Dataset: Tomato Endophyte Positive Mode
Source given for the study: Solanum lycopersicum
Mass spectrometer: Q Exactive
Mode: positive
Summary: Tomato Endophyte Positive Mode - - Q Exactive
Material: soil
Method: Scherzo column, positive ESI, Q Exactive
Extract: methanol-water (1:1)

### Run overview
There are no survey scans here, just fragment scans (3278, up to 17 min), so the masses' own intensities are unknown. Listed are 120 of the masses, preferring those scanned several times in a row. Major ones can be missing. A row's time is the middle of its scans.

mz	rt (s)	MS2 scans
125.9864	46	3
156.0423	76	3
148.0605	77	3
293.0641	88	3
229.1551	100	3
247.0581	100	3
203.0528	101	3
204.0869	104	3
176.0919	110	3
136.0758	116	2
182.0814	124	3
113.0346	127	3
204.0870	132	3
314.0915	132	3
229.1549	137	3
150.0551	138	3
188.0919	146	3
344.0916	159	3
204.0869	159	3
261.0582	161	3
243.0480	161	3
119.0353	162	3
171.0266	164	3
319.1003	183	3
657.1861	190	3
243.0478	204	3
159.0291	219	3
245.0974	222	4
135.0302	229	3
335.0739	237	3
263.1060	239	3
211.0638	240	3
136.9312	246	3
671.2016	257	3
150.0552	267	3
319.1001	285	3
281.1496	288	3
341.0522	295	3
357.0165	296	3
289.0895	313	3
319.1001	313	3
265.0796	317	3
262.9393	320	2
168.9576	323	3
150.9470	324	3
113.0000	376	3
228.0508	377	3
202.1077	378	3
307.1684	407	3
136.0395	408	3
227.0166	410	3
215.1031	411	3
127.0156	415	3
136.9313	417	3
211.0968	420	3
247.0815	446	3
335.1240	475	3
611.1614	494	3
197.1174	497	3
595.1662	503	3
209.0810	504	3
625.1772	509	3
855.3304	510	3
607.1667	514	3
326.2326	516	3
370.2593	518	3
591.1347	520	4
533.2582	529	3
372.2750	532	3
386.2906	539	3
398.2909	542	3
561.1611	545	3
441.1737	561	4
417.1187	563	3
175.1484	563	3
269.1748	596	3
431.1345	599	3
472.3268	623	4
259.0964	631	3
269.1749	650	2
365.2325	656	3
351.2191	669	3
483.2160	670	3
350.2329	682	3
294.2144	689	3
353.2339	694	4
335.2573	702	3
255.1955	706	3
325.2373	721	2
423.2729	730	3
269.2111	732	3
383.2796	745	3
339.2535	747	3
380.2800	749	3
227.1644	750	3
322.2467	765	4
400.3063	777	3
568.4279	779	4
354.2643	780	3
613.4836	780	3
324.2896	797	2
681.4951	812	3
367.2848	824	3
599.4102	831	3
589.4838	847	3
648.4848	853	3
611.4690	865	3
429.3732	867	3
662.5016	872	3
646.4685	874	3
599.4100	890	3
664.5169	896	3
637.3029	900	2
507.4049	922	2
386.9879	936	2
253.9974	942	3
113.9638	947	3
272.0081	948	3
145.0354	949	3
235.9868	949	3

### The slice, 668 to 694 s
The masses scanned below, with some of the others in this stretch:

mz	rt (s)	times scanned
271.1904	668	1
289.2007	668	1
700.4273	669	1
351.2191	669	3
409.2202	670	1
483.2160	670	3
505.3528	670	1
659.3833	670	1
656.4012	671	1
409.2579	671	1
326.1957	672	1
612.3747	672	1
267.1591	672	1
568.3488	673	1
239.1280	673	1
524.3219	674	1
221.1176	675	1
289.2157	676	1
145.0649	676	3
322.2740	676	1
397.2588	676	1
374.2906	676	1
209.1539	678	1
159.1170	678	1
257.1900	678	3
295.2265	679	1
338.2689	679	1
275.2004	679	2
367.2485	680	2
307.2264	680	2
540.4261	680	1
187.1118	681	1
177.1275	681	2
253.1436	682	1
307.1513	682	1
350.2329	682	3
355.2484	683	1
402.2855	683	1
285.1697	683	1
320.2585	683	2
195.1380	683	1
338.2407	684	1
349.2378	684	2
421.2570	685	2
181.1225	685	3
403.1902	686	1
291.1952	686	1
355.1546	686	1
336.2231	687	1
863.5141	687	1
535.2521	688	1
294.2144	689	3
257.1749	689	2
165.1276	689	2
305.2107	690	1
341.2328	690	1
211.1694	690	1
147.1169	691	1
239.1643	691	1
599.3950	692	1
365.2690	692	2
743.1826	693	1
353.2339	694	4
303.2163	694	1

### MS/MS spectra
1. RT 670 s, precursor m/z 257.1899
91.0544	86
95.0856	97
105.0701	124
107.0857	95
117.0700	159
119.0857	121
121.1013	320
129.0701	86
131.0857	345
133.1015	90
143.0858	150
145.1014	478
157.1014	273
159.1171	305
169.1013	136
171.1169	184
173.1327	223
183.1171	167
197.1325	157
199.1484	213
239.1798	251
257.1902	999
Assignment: Composition C18H25O+; not identified further. (p = 1.00).
Peak assignments: 257.1902 C18H25O+ precursor; 239.1798 C18H23+ loss of H2O; 199.1484 C15H19+ loss of C3H6O; 197.1325 C15H17+ loss of C3H8O; 183.1171 C14H15+ loss of C4H10O; 173.1327 C13H17+ loss of C5H8O; 171.1169 C13H15+ loss of C5H10O; 169.1013 C13H13+ loss of C5H12O; 159.1171 C12H15+ loss of C6H10O; 157.1014 C12H13+; 145.1014 C11H13+; 143.0858 C11H11+; 133.1015 C10H13+; 131.0857 C10H11+; 129.0701 C10H9+; 121.1013 C9H13+; 119.0857 C9H11+; 117.0700 C9H9+; 107.0857 C8H11+; 105.0701 C8H9+; 95.0856 C7H11+; 91.0544 C7H7+

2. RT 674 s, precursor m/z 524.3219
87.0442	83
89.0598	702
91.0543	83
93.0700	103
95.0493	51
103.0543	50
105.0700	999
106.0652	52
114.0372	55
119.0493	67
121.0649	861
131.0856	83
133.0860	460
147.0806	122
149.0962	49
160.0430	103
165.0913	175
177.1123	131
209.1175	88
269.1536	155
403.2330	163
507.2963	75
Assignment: Ion formula probably C28H46NO8+. (p = 0.57).
Peak assignments: 507.2963 C28H43O8+ loss of NH3; 403.2330 C20H35O8+; 269.1536 C18H21O2+; 209.1175 C12H17O3+; 165.0913 C10H13O2+; 149.0962 C10H13O+; 147.0806 C10H11O+; 131.0856 C10H11+; 121.0649 C8H9O+; 119.0493 C8H7O+; 105.0700 C8H9+; 103.0543 C8H7+; 95.0493 C6H7O+; 93.0700 C7H9+; 91.0543 C7H7+; 87.0442 C4H7O2+

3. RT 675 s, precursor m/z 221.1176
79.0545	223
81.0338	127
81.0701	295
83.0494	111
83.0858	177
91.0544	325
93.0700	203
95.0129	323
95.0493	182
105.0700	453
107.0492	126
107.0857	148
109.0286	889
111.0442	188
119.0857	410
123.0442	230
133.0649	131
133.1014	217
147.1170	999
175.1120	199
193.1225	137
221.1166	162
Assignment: Composition C13H17O3+; not identified further. (p = 1.00).
Peak assignments: 221.1166 C13H17O3+ precursor; 193.1225 C12H17O2+ loss of CO; 175.1120 C12H15O+ loss of CH2O2; 147.1170 C11H15+ loss of C2H2O3; 133.1014 C10H13+ loss of C3H4O3; 133.0649 C9H9O+ loss of C4H8O2; 123.0442 C7H7O2+ loss of C6H10O; 119.0857 C9H11+; 111.0442 C6H7O2+; 109.0286 C6H5O2+; 107.0857 C8H11+; 107.0492 C7H7O+; 105.0700 C8H9+; 95.0493 C6H7O+; 95.0129 C5H3O2+; 93.0700 C7H9+; 91.0544 C7H7+; 83.0858 C6H11+; 83.0494 C5H7O+; 81.0701 C6H9+; 81.0338 C5H5O+; 79.0545 C6H7+

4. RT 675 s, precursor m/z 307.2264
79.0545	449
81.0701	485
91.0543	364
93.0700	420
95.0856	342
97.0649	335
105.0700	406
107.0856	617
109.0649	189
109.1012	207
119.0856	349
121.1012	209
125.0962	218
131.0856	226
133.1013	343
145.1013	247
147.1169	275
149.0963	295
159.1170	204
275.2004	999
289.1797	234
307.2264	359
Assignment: Composition C19H31O3+; not identified further. (p = 1.00).
Peak assignments: 307.2264 C19H31O3+ precursor; 275.2004 C18H27O2+ loss of CH4O; 159.1170 C12H15+; 149.0963 C10H13O+; 147.1169 C11H15+; 145.1013 C11H13+; 133.1013 C10H13+; 131.0856 C10H11+; 125.0962 C8H13O+; 121.1012 C9H13+; 119.0856 C9H11+; 109.1012 C8H13+; 109.0649 C7H9O+; 107.0856 C8H11+; 105.0700 C8H9+; 97.0649 C6H9O+; 95.0856 C7H11+; 93.0700 C7H9+; 91.0543 C7H7+; 81.0701 C6H9+; 79.0545 C6H7+

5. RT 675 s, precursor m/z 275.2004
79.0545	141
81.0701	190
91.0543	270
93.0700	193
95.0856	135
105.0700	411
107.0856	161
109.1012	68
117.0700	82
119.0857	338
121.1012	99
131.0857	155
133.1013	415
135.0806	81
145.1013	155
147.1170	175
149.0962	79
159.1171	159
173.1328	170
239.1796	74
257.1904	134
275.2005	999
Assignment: Composition C18H27O2+; not identified further. (p = 1.00).
Peak assignments: 275.2005 C18H27O2+ precursor; 257.1904 C18H25O+ loss of H2O; 239.1796 C18H23+ loss of 2 H2O; 173.1328 C13H17+; 159.1171 C12H15+; 149.0962 C10H13O+; 147.1170 C11H15+; 145.1013 C11H13+; 135.0806 C9H11O+; 133.1013 C10H13+; 131.0857 C10H11+; 121.1012 C9H13+; 119.0857 C9H11+; 117.0700 C9H9+; 109.1012 C8H13+; 107.0856 C8H11+; 105.0700 C8H9+; 95.0856 C7H11+; 93.0700 C7H9+; 91.0543 C7H7+; 81.0701 C6H9+; 79.0545 C6H7+

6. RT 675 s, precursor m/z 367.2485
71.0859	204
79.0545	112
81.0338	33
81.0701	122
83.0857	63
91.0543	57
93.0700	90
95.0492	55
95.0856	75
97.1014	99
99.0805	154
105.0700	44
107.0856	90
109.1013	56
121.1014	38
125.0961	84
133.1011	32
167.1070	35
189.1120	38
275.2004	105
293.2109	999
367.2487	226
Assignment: Composition C21H35O5+; not identified further. (p = 0.96).
Peak assignments: 367.2487 C21H35O5+ precursor; 293.2109 C18H29O3+ loss of C3H6O2; 275.2004 C18H27O2+ loss of C3H8O3; 125.0961 C8H13O+; 109.1013 C8H13+; 107.0856 C8H11+; 105.0700 C8H9+; 99.0805 C6H11O+; 97.1014 C7H13+; 95.0856 C7H11+; 95.0492 C6H7O+; 93.0700 C7H9+; 91.0543 C7H7+; 83.0857 C6H11+; 81.0701 C6H9+; 79.0545 C6H7+; 71.0859 C5H11+

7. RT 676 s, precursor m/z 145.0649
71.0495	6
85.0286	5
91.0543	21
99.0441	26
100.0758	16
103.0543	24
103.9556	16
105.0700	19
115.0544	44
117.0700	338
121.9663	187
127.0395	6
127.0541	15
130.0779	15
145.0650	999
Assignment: Composition C10H9O+; not identified further. (p = 1.00).
Peak assignments: 145.0650 C10H9O+ precursor; 127.0541 C10H7+ loss of H2O; 117.0700 C9H9+ loss of CO; 115.0544 C9H7+ loss of CH2O; 103.0543 C8H7+ loss of C2H2O; 91.0543 C7H7+ loss of C3H2O

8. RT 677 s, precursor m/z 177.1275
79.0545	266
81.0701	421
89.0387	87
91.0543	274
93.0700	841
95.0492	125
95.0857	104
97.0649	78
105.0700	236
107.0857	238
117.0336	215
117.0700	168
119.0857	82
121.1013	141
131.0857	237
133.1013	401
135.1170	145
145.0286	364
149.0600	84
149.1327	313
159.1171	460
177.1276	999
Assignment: Composition C12H17O+; not identified further. (p = 1.00).
Peak assignments: 177.1276 C12H17O+ precursor; 159.1171 C12H15+ loss of H2O; 149.1327 C11H17+ loss of CO; 135.1170 C10H15+ loss of C2H2O; 133.1013 C10H13+ loss of C2H4O; 131.0857 C10H11+ loss of C2H6O; 121.1013 C9H13+ loss of C3H4O; 119.0857 C9H11+ loss of C3H6O; 117.0700 C9H9+ loss of C3H8O; 107.0857 C8H11+ loss of C4H6O; 105.0700 C8H9+ loss of C4H8O; 97.0649 C6H9O+ loss of C6H8; 95.0857 C7H11+ loss of C5H6O; 95.0492 C6H7O+ loss of C6H10; 93.0700 C7H9+ loss of C5H8O; 91.0543 C7H7+ loss of C5H10O; 89.0387 C7H5+ loss of C5H12O; 81.0701 C6H9+ loss of C6H8O; 79.0545 C6H7+ loss of C6H10O

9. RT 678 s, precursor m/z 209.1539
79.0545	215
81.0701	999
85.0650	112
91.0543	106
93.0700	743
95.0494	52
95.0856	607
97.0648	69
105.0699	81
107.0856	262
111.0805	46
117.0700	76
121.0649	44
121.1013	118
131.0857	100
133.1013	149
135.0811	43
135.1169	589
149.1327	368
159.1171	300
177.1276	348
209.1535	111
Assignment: Composition C13H21O2+; not identified further. (p = 1.00).
Peak assignments: 209.1535 C13H21O2+ precursor; 177.1276 C12H17O+ loss of CH4O; 159.1171 C12H15+; 149.1327 C11H17+ loss of C2H4O2; 135.1169 C10H15+ loss of C3H6O2; 135.0811 C9H11O+ loss of C4H10O; 133.1013 C10H13+ loss of C3H8O2; 131.0857 C10H11+; 121.1013 C9H13+ loss of C4H8O2; 121.0649 C8H9O+ loss of C5H12O; 111.0805 C7H11O+ loss of C6H10O; 107.0856 C8H11+; 105.0699 C8H9+; 97.0648 C6H9O+; 95.0856 C7H11+; 95.0494 C6H7O+; 93.0700 C7H9+; 91.0543 C7H7+; 85.0650 C5H9O+; 81.0701 C6H9+; 79.0545 C6H7+

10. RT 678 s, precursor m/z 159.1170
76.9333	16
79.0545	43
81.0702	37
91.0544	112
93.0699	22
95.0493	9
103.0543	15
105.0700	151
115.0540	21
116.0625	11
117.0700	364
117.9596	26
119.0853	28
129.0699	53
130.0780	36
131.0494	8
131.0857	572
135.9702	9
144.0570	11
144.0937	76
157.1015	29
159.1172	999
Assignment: Composition C12H15+; not identified further. (p = 1.00).
Peak assignments: 159.1172 C12H15+ precursor; 144.0937 C11H12+•; 131.0857 C10H11+ loss of C2H4; 129.0699 C10H9+ loss of C2H6; 119.0853 C9H11+ loss of C3H4; 117.0700 C9H9+ loss of C3H6; 105.0700 C8H9+ loss of C4H6; 91.0544 C7H7+ loss of C5H8; 81.0702 C6H9+ loss of C6H6; 79.0545 C6H7+ loss of C6H8

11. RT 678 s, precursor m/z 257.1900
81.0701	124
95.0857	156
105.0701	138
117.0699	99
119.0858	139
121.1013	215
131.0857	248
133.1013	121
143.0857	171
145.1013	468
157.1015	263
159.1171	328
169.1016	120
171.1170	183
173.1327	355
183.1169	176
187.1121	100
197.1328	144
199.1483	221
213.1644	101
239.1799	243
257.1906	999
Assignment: Composition C18H25O+; not identified further. (p = 1.00).
Peak assignments: 257.1906 C18H25O+ precursor; 239.1799 C18H23+ loss of H2O; 213.1644 C16H21+ loss of C2H4O; 199.1483 C15H19+ loss of C3H6O; 197.1328 C15H17+ loss of C3H8O; 187.1121 C13H15O+ loss of C5H10; 183.1169 C14H15+ loss of C4H10O; 173.1327 C13H17+ loss of C5H8O; 171.1170 C13H15+ loss of C5H10O; 169.1016 C13H13+ loss of C5H12O; 159.1171 C12H15+ loss of C6H10O; 157.1015 C12H13+; 145.1013 C11H13+; 143.0857 C11H11+; 133.1013 C10H13+; 131.0857 C10H11+; 121.1013 C9H13+; 119.0858 C9H11+; 117.0699 C9H9+; 105.0701 C8H9+; 95.0857 C7H11+; 81.0701 C6H9+

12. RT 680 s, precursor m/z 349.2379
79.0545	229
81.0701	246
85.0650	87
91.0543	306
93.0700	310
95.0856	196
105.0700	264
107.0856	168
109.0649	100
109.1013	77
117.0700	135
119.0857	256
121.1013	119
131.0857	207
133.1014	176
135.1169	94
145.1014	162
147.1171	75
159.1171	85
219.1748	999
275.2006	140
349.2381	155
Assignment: Composition C21H33O4+; not identified further. (p = 0.98).
Peak assignments: 349.2381 C21H33O4+ precursor; 275.2006 C18H27O2+ loss of C3H6O2; 219.1748 C15H23O+; 159.1171 C12H15+; 147.1171 C11H15+; 145.1014 C11H13+; 135.1169 C10H15+; 133.1014 C10H13+; 131.0857 C10H11+; 121.1013 C9H13+; 119.0857 C9H11+; 117.0700 C9H9+; 109.1013 C8H13+; 109.0649 C7H9O+; 107.0856 C8H11+; 105.0700 C8H9+; 95.0856 C7H11+; 93.0700 C7H9+; 91.0543 C7H7+; 85.0650 C5H9O+; 81.0701 C6H9+; 79.0545 C6H7+

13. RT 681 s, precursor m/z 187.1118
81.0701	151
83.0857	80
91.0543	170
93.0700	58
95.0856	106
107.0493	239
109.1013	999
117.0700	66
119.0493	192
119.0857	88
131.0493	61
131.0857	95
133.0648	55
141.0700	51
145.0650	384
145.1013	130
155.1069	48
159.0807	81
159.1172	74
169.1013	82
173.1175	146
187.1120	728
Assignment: Composition C13H15O+; not identified further. (p = 0.99).
Peak assignments: 187.1120 C13H15O+ precursor; 169.1013 C13H13+ loss of H2O; 159.1172 C12H15+ loss of CO; 159.0807 C11H11O+ loss of C2H4; 145.1013 C11H13+ loss of C2H2O; 145.0650 C10H9O+ loss of C3H6; 141.0700 C11H9+ loss of C2H6O; 133.0648 C9H9O+ loss of C4H6; 131.0857 C10H11+ loss of C3H4O; 131.0493 C9H7O+ loss of C4H8; 119.0857 C9H11+ loss of C4H4O; 119.0493 C8H7O+ loss of C5H8; 117.0700 C9H9+ loss of C4H6O; 107.0493 C7H7O+ loss of C6H8; 95.0856 C7H11+ loss of C6H4O; 93.0700 C7H9+ loss of C6H6O; 91.0543 C7H7+ loss of C6H8O; 83.0857 C6H11+; 81.0701 C6H9+

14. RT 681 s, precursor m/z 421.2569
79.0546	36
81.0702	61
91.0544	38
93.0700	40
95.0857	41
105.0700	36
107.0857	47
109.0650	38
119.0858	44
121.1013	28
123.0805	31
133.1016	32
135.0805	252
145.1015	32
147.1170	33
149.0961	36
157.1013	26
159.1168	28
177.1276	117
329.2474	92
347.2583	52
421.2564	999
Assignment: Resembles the [M+H]+ spectrum of a known compound (CC(=O)OC1C(=O)C(C)=C(CCC(C)CC(=O)O)C2(C)CCCC(C)(C)C12, m/z 379.2479); the precursor differs by +C2H2O. 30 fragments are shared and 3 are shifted. Formula C24H36O6, [M+H]+. Treat the relationship as a lead only.
Peak assignments: 421.2564 C24H37O6+ precursor; 177.1276 C12H17O+; 159.1168 C12H15+; 157.1013 C12H13+; 149.0961 C10H13O+; 147.1170 C11H15+; 145.1015 C11H13+; 135.0805 C9H11O+; 133.1016 C10H13+; 123.0805 C8H11O+; 121.1013 C9H13+; 119.0858 C9H11+; 109.0650 C7H9O+; 107.0857 C8H11+; 105.0700 C8H9+; 95.0857 C7H11+; 93.0700 C7H9+; 91.0544 C7H7+; 81.0702 C6H9+; 79.0546 C6H7+

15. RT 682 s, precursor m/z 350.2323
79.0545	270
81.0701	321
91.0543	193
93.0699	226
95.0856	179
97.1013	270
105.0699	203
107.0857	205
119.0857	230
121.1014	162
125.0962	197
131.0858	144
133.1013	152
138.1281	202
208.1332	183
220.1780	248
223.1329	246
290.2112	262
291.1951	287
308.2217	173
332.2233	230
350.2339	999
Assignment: Composition C20H32NO4+; not identified further. (p = 0.99).
Peak assignments: 350.2339 C20H32NO4+ precursor; 332.2233 C20H30NO3+ loss of H2O; 308.2217 C18H30NO3+ loss of C2H2O; 291.1951 C18H27O3+ loss of C2H5NO; 290.2112 C18H28NO2+ loss of C2H4O2; 223.1329 C13H19O3+; 208.1332 C12H18NO2+; 138.1281 C9H16N+; 133.1013 C10H13+; 131.0858 C10H11+; 125.0962 C8H13O+; 121.1014 C9H13+; 119.0857 C9H11+; 107.0857 C8H11+; 105.0699 C8H9+; 97.1013 C7H13+; 95.0856 C7H11+; 93.0699 C7H9+; 91.0543 C7H7+; 81.0701 C6H9+; 79.0545 C6H7+

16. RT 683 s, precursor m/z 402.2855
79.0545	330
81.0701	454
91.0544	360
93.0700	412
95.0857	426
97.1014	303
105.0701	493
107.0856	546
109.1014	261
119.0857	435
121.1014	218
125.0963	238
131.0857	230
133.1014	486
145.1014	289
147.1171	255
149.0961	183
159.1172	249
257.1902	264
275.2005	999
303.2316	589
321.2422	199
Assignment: Tentatively the lipid MG 18:3;O2 (C21H36O6, [M+NH4]+). (p = 0.54).
Peak assignments: 321.2422 C20H33O3+; 303.2316 C20H31O2+; 275.2005 C18H27O2+; 257.1902 C18H25O+; 159.1172 C12H15+; 149.0961 C10H13O+; 147.1171 C11H15+; 145.1014 C11H13+; 133.1014 C10H13+; 131.0857 C10H11+; 125.0963 C8H13O+; 121.1014 C9H13+; 119.0857 C9H11+; 109.1014 C8H13+; 107.0856 C8H11+; 105.0701 C8H9+; 97.1014 C7H13+; 95.0857 C7H11+; 93.0700 C7H9+; 91.0544 C7H7+; 81.0701 C6H9+; 79.0545 C6H7+

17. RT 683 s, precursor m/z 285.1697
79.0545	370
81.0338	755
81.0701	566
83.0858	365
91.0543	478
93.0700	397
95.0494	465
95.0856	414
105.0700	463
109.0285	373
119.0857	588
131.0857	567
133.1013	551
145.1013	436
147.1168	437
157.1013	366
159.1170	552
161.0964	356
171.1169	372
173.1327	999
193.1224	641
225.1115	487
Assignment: Ion C15H25O5+, likely [M+H]+ of C15H24O5; structure open. (p = 0.95).
Peak assignments: 225.1115 C12H17O4+ loss of C3H8O; 193.1224 C12H17O2+ loss of C3H8O3; 173.1327 C13H17+; 171.1169 C13H15+; 159.1170 C12H15+; 157.1013 C12H13+; 147.1168 C11H15+; 145.1013 C11H13+; 133.1013 C10H13+; 131.0857 C10H11+; 119.0857 C9H11+; 109.0285 C6H5O2+; 105.0700 C8H9+; 95.0856 C7H11+; 95.0494 C6H7O+; 93.0700 C7H9+; 91.0543 C7H7+; 83.0858 C6H11+; 81.0701 C6H9+; 81.0338 C5H5O+; 79.0545 C6H7+

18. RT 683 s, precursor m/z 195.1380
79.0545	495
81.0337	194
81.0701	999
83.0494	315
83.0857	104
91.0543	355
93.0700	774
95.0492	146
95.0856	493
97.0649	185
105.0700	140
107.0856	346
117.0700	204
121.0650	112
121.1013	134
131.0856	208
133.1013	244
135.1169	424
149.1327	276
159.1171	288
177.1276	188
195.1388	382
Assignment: Composition C12H19O2+; not identified further. (p = 1.00).
Peak assignments: 195.1388 C12H19O2+ precursor; 177.1276 C12H17O+ loss of H2O; 159.1171 C12H15+ loss of 2 H2O; 149.1327 C11H17+ loss of CH2O2; 135.1169 C10H15+ loss of C2H4O2; 133.1013 C10H13+ loss of C2H6O2; 131.0856 C10H11+; 121.1013 C9H13+ loss of C3H6O2; 121.0650 C8H9O+ loss of C4H10O; 117.0700 C9H9+; 107.0856 C8H11+ loss of C4H8O2; 105.0700 C8H9+ loss of C4H10O2; 97.0649 C6H9O+ loss of C6H10O; 95.0856 C7H11+; 95.0492 C6H7O+; 93.0700 C7H9+; 91.0543 C7H7+; 83.0857 C6H11+; 83.0494 C5H7O+; 81.0701 C6H9+; 81.0337 C5H5O+; 79.0545 C6H7+

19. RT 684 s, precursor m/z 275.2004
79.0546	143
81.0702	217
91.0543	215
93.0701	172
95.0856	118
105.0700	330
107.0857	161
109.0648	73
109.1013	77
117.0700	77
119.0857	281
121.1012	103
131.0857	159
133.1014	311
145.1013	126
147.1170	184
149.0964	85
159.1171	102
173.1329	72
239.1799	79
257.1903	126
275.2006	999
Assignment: Composition C18H27O2+; not identified further. (p = 1.00).
Peak assignments: 275.2006 C18H27O2+ precursor; 257.1903 C18H25O+ loss of H2O; 239.1799 C18H23+ loss of 2 H2O; 173.1329 C13H17+; 159.1171 C12H15+; 149.0964 C10H13O+; 147.1170 C11H15+; 145.1013 C11H13+; 133.1014 C10H13+; 131.0857 C10H11+; 121.1012 C9H13+; 119.0857 C9H11+; 117.0700 C9H9+; 109.1013 C8H13+; 109.0648 C7H9O+; 107.0857 C8H11+; 105.0700 C8H9+; 95.0856 C7H11+; 93.0701 C7H9+; 91.0543 C7H7+; 81.0702 C6H9+; 79.0546 C6H7+

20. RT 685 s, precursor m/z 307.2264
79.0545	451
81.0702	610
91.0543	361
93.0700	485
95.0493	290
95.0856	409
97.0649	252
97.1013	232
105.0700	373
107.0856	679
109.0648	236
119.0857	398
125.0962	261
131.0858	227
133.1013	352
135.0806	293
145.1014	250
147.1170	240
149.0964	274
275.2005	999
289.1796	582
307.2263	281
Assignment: Composition C19H31O3+; not identified further. (p = 1.00).
Peak assignments: 307.2263 C19H31O3+ precursor; 275.2005 C18H27O2+ loss of CH4O; 149.0964 C10H13O+; 147.1170 C11H15+; 145.1014 C11H13+; 135.0806 C9H11O+; 133.1013 C10H13+; 131.0858 C10H11+; 125.0962 C8H13O+; 119.0857 C9H11+; 109.0648 C7H9O+; 107.0856 C8H11+; 105.0700 C8H9+; 97.1013 C7H13+; 97.0649 C6H9O+; 95.0856 C7H11+; 95.0493 C6H7O+; 93.0700 C7H9+; 91.0543 C7H7+; 81.0702 C6H9+; 79.0545 C6H7+
Possible structures for C19H30O3 [M+H]+ (probability): 0.10 CCC=CCC1C(=O)C=CC1CCCCCCCC(=O)OC; 0.90 none of these

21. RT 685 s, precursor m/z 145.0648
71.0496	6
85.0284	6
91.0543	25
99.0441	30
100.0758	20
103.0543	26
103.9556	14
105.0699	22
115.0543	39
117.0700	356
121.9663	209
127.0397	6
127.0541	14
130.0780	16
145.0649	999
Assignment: Composition C10H9O+; not identified further. (p = 1.00).
Peak assignments: 145.0649 C10H9O+ precursor; 117.0700 C9H9+ loss of CO; 115.0543 C9H7+ loss of CH2O; 103.0543 C8H7+ loss of C2H2O; 91.0543 C7H7+ loss of C3H2O

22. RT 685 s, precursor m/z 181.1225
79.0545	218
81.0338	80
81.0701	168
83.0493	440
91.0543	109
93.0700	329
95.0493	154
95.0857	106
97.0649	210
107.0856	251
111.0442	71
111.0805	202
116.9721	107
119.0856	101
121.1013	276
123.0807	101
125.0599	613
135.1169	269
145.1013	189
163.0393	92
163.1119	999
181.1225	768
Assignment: Ion C11H17O2+, likely [M+H]+ of C11H16O2; structure open. (p = 0.91).
Peak assignments: 181.1225 C11H17O2+ precursor; 163.1119 C11H15O+ loss of H2O; 145.1013 C11H13+ loss of 2 H2O; 135.1169 C10H15+ loss of CH2O2; 125.0599 C7H9O2+ loss of C4H8; 123.0807 C8H11O+ loss of C3H6O; 121.1013 C9H13+ loss of C2H4O2; 119.0856 C9H11+ loss of C2H6O2; 111.0805 C7H11O+ loss of C4H6O; 111.0442 C6H7O2+ loss of C5H10; 107.0856 C8H11+ loss of C3H6O2; 97.0649 C6H9O+ loss of C5H8O; 95.0857 C7H11+ loss of C4H6O2; 95.0493 C6H7O+ loss of C5H10O; 93.0700 C7H9+ loss of C4H8O2; 91.0543 C7H7+ loss of C4H10O2; 83.0493 C5H7O+ loss of C6H10O; 81.0701 C6H9+; 81.0338 C5H5O+; 79.0545 C6H7+
Possible structures for C11H16O2 [M+H]+ (probability): 0.10 3-methyl-1-(7-oxabicyclo[2.2.1]heptan-2-yl)but-2-en-1-one, CC(C)=CC(=O)C1CC2CCC1O2; 0.06 2,2-dimethyl-5,6,7,8-tetrahydro-3H-chromen-4-one, CC1(C)CC(=O)C2=C(CCCC2)O1; 0.03 CC(C)=CC(=O)CC1CCCC1=O (in silico); 0.81 none of these

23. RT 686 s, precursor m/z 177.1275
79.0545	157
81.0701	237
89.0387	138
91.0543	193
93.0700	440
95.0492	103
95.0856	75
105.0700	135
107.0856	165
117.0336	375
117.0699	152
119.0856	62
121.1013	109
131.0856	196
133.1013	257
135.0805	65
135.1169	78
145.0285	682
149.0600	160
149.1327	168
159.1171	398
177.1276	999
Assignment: Composition C12H17O+; not identified further. (p = 1.00).
Peak assignments: 177.1276 C12H17O+ precursor; 159.1171 C12H15+ loss of H2O; 149.1327 C11H17+ loss of CO; 135.1169 C10H15+ loss of C2H2O; 135.0805 C9H11O+ loss of C3H6; 133.1013 C10H13+ loss of C2H4O; 131.0856 C10H11+ loss of C2H6O; 121.1013 C9H13+ loss of C3H4O; 119.0856 C9H11+ loss of C3H6O; 117.0699 C9H9+ loss of C3H8O; 107.0856 C8H11+ loss of C4H6O; 105.0700 C8H9+ loss of C4H8O; 95.0856 C7H11+ loss of C5H6O; 95.0492 C6H7O+ loss of C6H10; 93.0700 C7H9+ loss of C5H8O; 91.0543 C7H7+ loss of C5H10O; 89.0387 C7H5+ loss of C5H12O; 81.0701 C6H9+ loss of C6H8O; 79.0545 C6H7+ loss of C6H10O

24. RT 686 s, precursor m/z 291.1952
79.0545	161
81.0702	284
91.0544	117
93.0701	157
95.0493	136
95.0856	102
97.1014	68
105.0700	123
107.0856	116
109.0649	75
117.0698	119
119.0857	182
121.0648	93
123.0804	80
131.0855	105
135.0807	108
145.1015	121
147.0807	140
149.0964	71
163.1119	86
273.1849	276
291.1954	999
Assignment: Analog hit: 8-[3-oxo-2-[(E)-pent-2-enyl]cyclopenten-1-yl]octanoic acid | CCC=CCC1=C(CCCCCCCC(=O)O)CCC1=O | [M+H]+ | delta -2.0157 | -H2. 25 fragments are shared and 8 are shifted. That gives C18H26O3 ([M+H]+). Reads as two fewer hydrogens (one more ring or double bond). Treat the relationship as a lead only.
Peak assignments: 291.1954 C18H27O3+ precursor; 273.1849 C18H25O2+ loss of H2O; 163.1119 C11H15O+; 149.0964 C10H13O+; 147.0807 C10H11O+; 145.1015 C11H13+; 135.0807 C9H11O+; 131.0855 C10H11+; 123.0804 C8H11O+; 121.0648 C8H9O+; 119.0857 C9H11+; 117.0698 C9H9+; 109.0649 C7H9O+; 107.0856 C8H11+; 105.0700 C8H9+; 95.0856 C7H11+; 95.0493 C6H7O+; 93.0701 C7H9+; 91.0544 C7H7+; 81.0702 C6H9+; 79.0545 C6H7+

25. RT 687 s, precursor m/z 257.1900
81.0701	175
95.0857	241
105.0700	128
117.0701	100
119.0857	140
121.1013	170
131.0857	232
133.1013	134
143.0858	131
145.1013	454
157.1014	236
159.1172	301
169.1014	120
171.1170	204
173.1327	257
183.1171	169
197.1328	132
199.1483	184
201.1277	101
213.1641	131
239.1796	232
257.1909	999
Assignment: Composition C18H25O+; not identified further. (p = 1.00).
Peak assignments: 257.1909 C18H25O+ precursor; 239.1796 C18H23+ loss of H2O; 213.1641 C16H21+ loss of C2H4O; 201.1277 C14H17O+ loss of C4H8; 199.1483 C15H19+ loss of C3H6O; 197.1328 C15H17+ loss of C3H8O; 183.1171 C14H15+ loss of C4H10O; 173.1327 C13H17+ loss of C5H8O; 171.1170 C13H15+ loss of C5H10O; 169.1014 C13H13+ loss of C5H12O; 159.1172 C12H15+ loss of C6H10O; 157.1014 C12H13+; 145.1013 C11H13+; 143.0858 C11H11+; 133.1013 C10H13+; 131.0857 C10H11+; 121.1013 C9H13+; 119.0857 C9H11+; 117.0701 C9H9+; 105.0700 C8H9+; 95.0857 C7H11+; 81.0701 C6H9+

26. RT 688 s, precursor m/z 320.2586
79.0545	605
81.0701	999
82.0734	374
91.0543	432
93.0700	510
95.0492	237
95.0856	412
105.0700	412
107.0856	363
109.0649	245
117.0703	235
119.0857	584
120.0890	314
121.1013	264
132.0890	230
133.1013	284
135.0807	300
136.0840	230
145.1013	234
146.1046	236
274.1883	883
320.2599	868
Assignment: Composition C20H34NO2+; not identified further. (p = 0.98).
Peak assignments: 320.2599 C20H34NO2+ precursor; 145.1013 C11H13+; 135.0807 C9H11O+; 133.1013 C10H13+; 121.1013 C9H13+; 119.0857 C9H11+; 117.0703 C9H9+; 109.0649 C7H9O+; 107.0856 C8H11+; 105.0700 C8H9+; 95.0856 C7H11+; 95.0492 C6H7O+; 93.0700 C7H9+; 91.0543 C7H7+; 81.0701 C6H9+; 79.0545 C6H7+

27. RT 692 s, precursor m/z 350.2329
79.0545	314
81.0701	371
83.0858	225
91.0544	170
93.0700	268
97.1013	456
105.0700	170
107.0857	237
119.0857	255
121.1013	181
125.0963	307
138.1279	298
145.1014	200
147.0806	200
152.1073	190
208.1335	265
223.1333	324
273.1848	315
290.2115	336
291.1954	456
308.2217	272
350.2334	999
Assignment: Composition C20H32NO4+; not identified further. (p = 0.99).
Peak assignments: 350.2334 C20H32NO4+ precursor; 308.2217 C18H30NO3+ loss of C2H2O; 291.1954 C18H27O3+ loss of C2H5NO; 290.2115 C18H28NO2+ loss of C2H4O2; 273.1848 C18H25O2+ loss of C2H7NO2; 223.1333 C13H19O3+; 208.1335 C12H18NO2+; 152.1073 C9H14NO+; 147.0806 C10H11O+; 145.1014 C11H13+; 138.1279 C9H16N+; 125.0963 C8H13O+; 121.1013 C9H13+; 119.0857 C9H11+; 107.0857 C8H11+; 105.0700 C8H9+; 97.1013 C7H13+; 93.0700 C7H9+; 91.0544 C7H7+; 83.0858 C6H11+; 81.0701 C6H9+; 79.0545 C6H7+

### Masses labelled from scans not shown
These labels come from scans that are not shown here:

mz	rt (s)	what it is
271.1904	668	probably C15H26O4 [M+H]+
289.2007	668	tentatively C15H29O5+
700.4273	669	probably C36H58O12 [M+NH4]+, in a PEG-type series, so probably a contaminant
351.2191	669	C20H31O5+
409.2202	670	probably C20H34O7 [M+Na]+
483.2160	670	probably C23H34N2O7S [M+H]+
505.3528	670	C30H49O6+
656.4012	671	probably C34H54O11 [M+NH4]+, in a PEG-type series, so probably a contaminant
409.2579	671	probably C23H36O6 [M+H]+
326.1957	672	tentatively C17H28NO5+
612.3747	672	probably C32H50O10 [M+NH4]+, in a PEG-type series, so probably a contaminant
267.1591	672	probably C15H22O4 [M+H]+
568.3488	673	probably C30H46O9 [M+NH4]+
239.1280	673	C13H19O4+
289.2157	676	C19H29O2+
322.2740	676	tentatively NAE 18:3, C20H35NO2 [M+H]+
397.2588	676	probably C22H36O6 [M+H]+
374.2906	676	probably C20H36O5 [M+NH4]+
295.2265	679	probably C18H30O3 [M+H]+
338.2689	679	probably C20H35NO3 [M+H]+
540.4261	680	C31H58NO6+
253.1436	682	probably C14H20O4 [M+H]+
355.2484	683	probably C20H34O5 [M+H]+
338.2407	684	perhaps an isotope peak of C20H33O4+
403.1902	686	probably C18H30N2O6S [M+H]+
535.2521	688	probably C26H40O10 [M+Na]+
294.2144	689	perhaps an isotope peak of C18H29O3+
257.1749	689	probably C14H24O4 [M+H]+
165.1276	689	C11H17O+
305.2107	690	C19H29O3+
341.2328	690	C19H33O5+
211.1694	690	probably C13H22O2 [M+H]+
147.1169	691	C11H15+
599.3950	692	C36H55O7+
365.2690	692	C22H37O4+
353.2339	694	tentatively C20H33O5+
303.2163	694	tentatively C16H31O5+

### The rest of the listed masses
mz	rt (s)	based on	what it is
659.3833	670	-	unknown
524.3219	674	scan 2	tentatively C28H46NO8+
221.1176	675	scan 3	C13H17O3+
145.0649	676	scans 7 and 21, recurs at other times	C10H9O+ (perhaps background, or a peak's tail)
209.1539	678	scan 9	C13H21O2+
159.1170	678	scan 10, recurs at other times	C12H15+ (perhaps background, or a peak's tail)
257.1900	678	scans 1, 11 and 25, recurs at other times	C18H25O+ (perhaps background, or a peak's tail)
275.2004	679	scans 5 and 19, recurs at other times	C18H27O2+ (perhaps background, or a peak's tail)
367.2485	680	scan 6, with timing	probably [M+H-H2O]+ of the molecule that gives 402.2855 (tentatively MG 18:3;O2)
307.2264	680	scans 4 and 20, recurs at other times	C19H31O3+ (perhaps background, or a peak's tail)
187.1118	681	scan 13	C13H15O+
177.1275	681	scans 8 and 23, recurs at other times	C12H17O+ (perhaps background, or a peak's tail)
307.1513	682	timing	probably [M+Na]+ of the molecule that gives 285.1697 (C15H24O5)
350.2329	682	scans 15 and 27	C20H32NO4+
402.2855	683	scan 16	tentatively MG 18:3;O2, C21H36O6 [M+NH4]+
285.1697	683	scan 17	probably C15H24O5 [M+H]+
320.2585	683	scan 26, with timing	probably [M+H-H2O]+ of the molecule that gives 338.2689 (C20H35NO3)
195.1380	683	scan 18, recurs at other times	C12H19O2+ (perhaps background, or a peak's tail)
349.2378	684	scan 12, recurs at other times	C21H33O4+ (perhaps background, or a peak's tail)
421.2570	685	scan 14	probably C24H36O6 [M+H]+
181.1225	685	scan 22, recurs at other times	probably C11H16O2 [M+H]+ (perhaps background, or a peak's tail)
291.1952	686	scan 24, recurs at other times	probably C18H26O3 [M+H]+ (perhaps background, or a peak's tail)
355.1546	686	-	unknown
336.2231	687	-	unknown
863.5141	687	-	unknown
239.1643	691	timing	probably [M+H-H2O]+ of the molecule that gives 257.1749 (C14H24O4)
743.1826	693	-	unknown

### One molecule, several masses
- At 679 s, 2 masses probably come from one molecule, C20H35NO3: 338.2689 [M+H]+ and 320.2585 [M+H-H2O]+.
- At 683 s, 2 masses probably come from one molecule, tentatively MG 18:3;O2 (C21H36O6): 402.2855 [M+NH4]+ and 367.2485 [M+H-H2O]+.
- At 683 s, 2 masses probably come from one molecule, C15H24O5: 285.1697 [M+H]+ and 307.1513 [M+Na]+.
- At 689 s, 2 masses probably come from one molecule, C14H24O4: 257.1749 [M+H]+ and 239.1643 [M+H-H2O]+.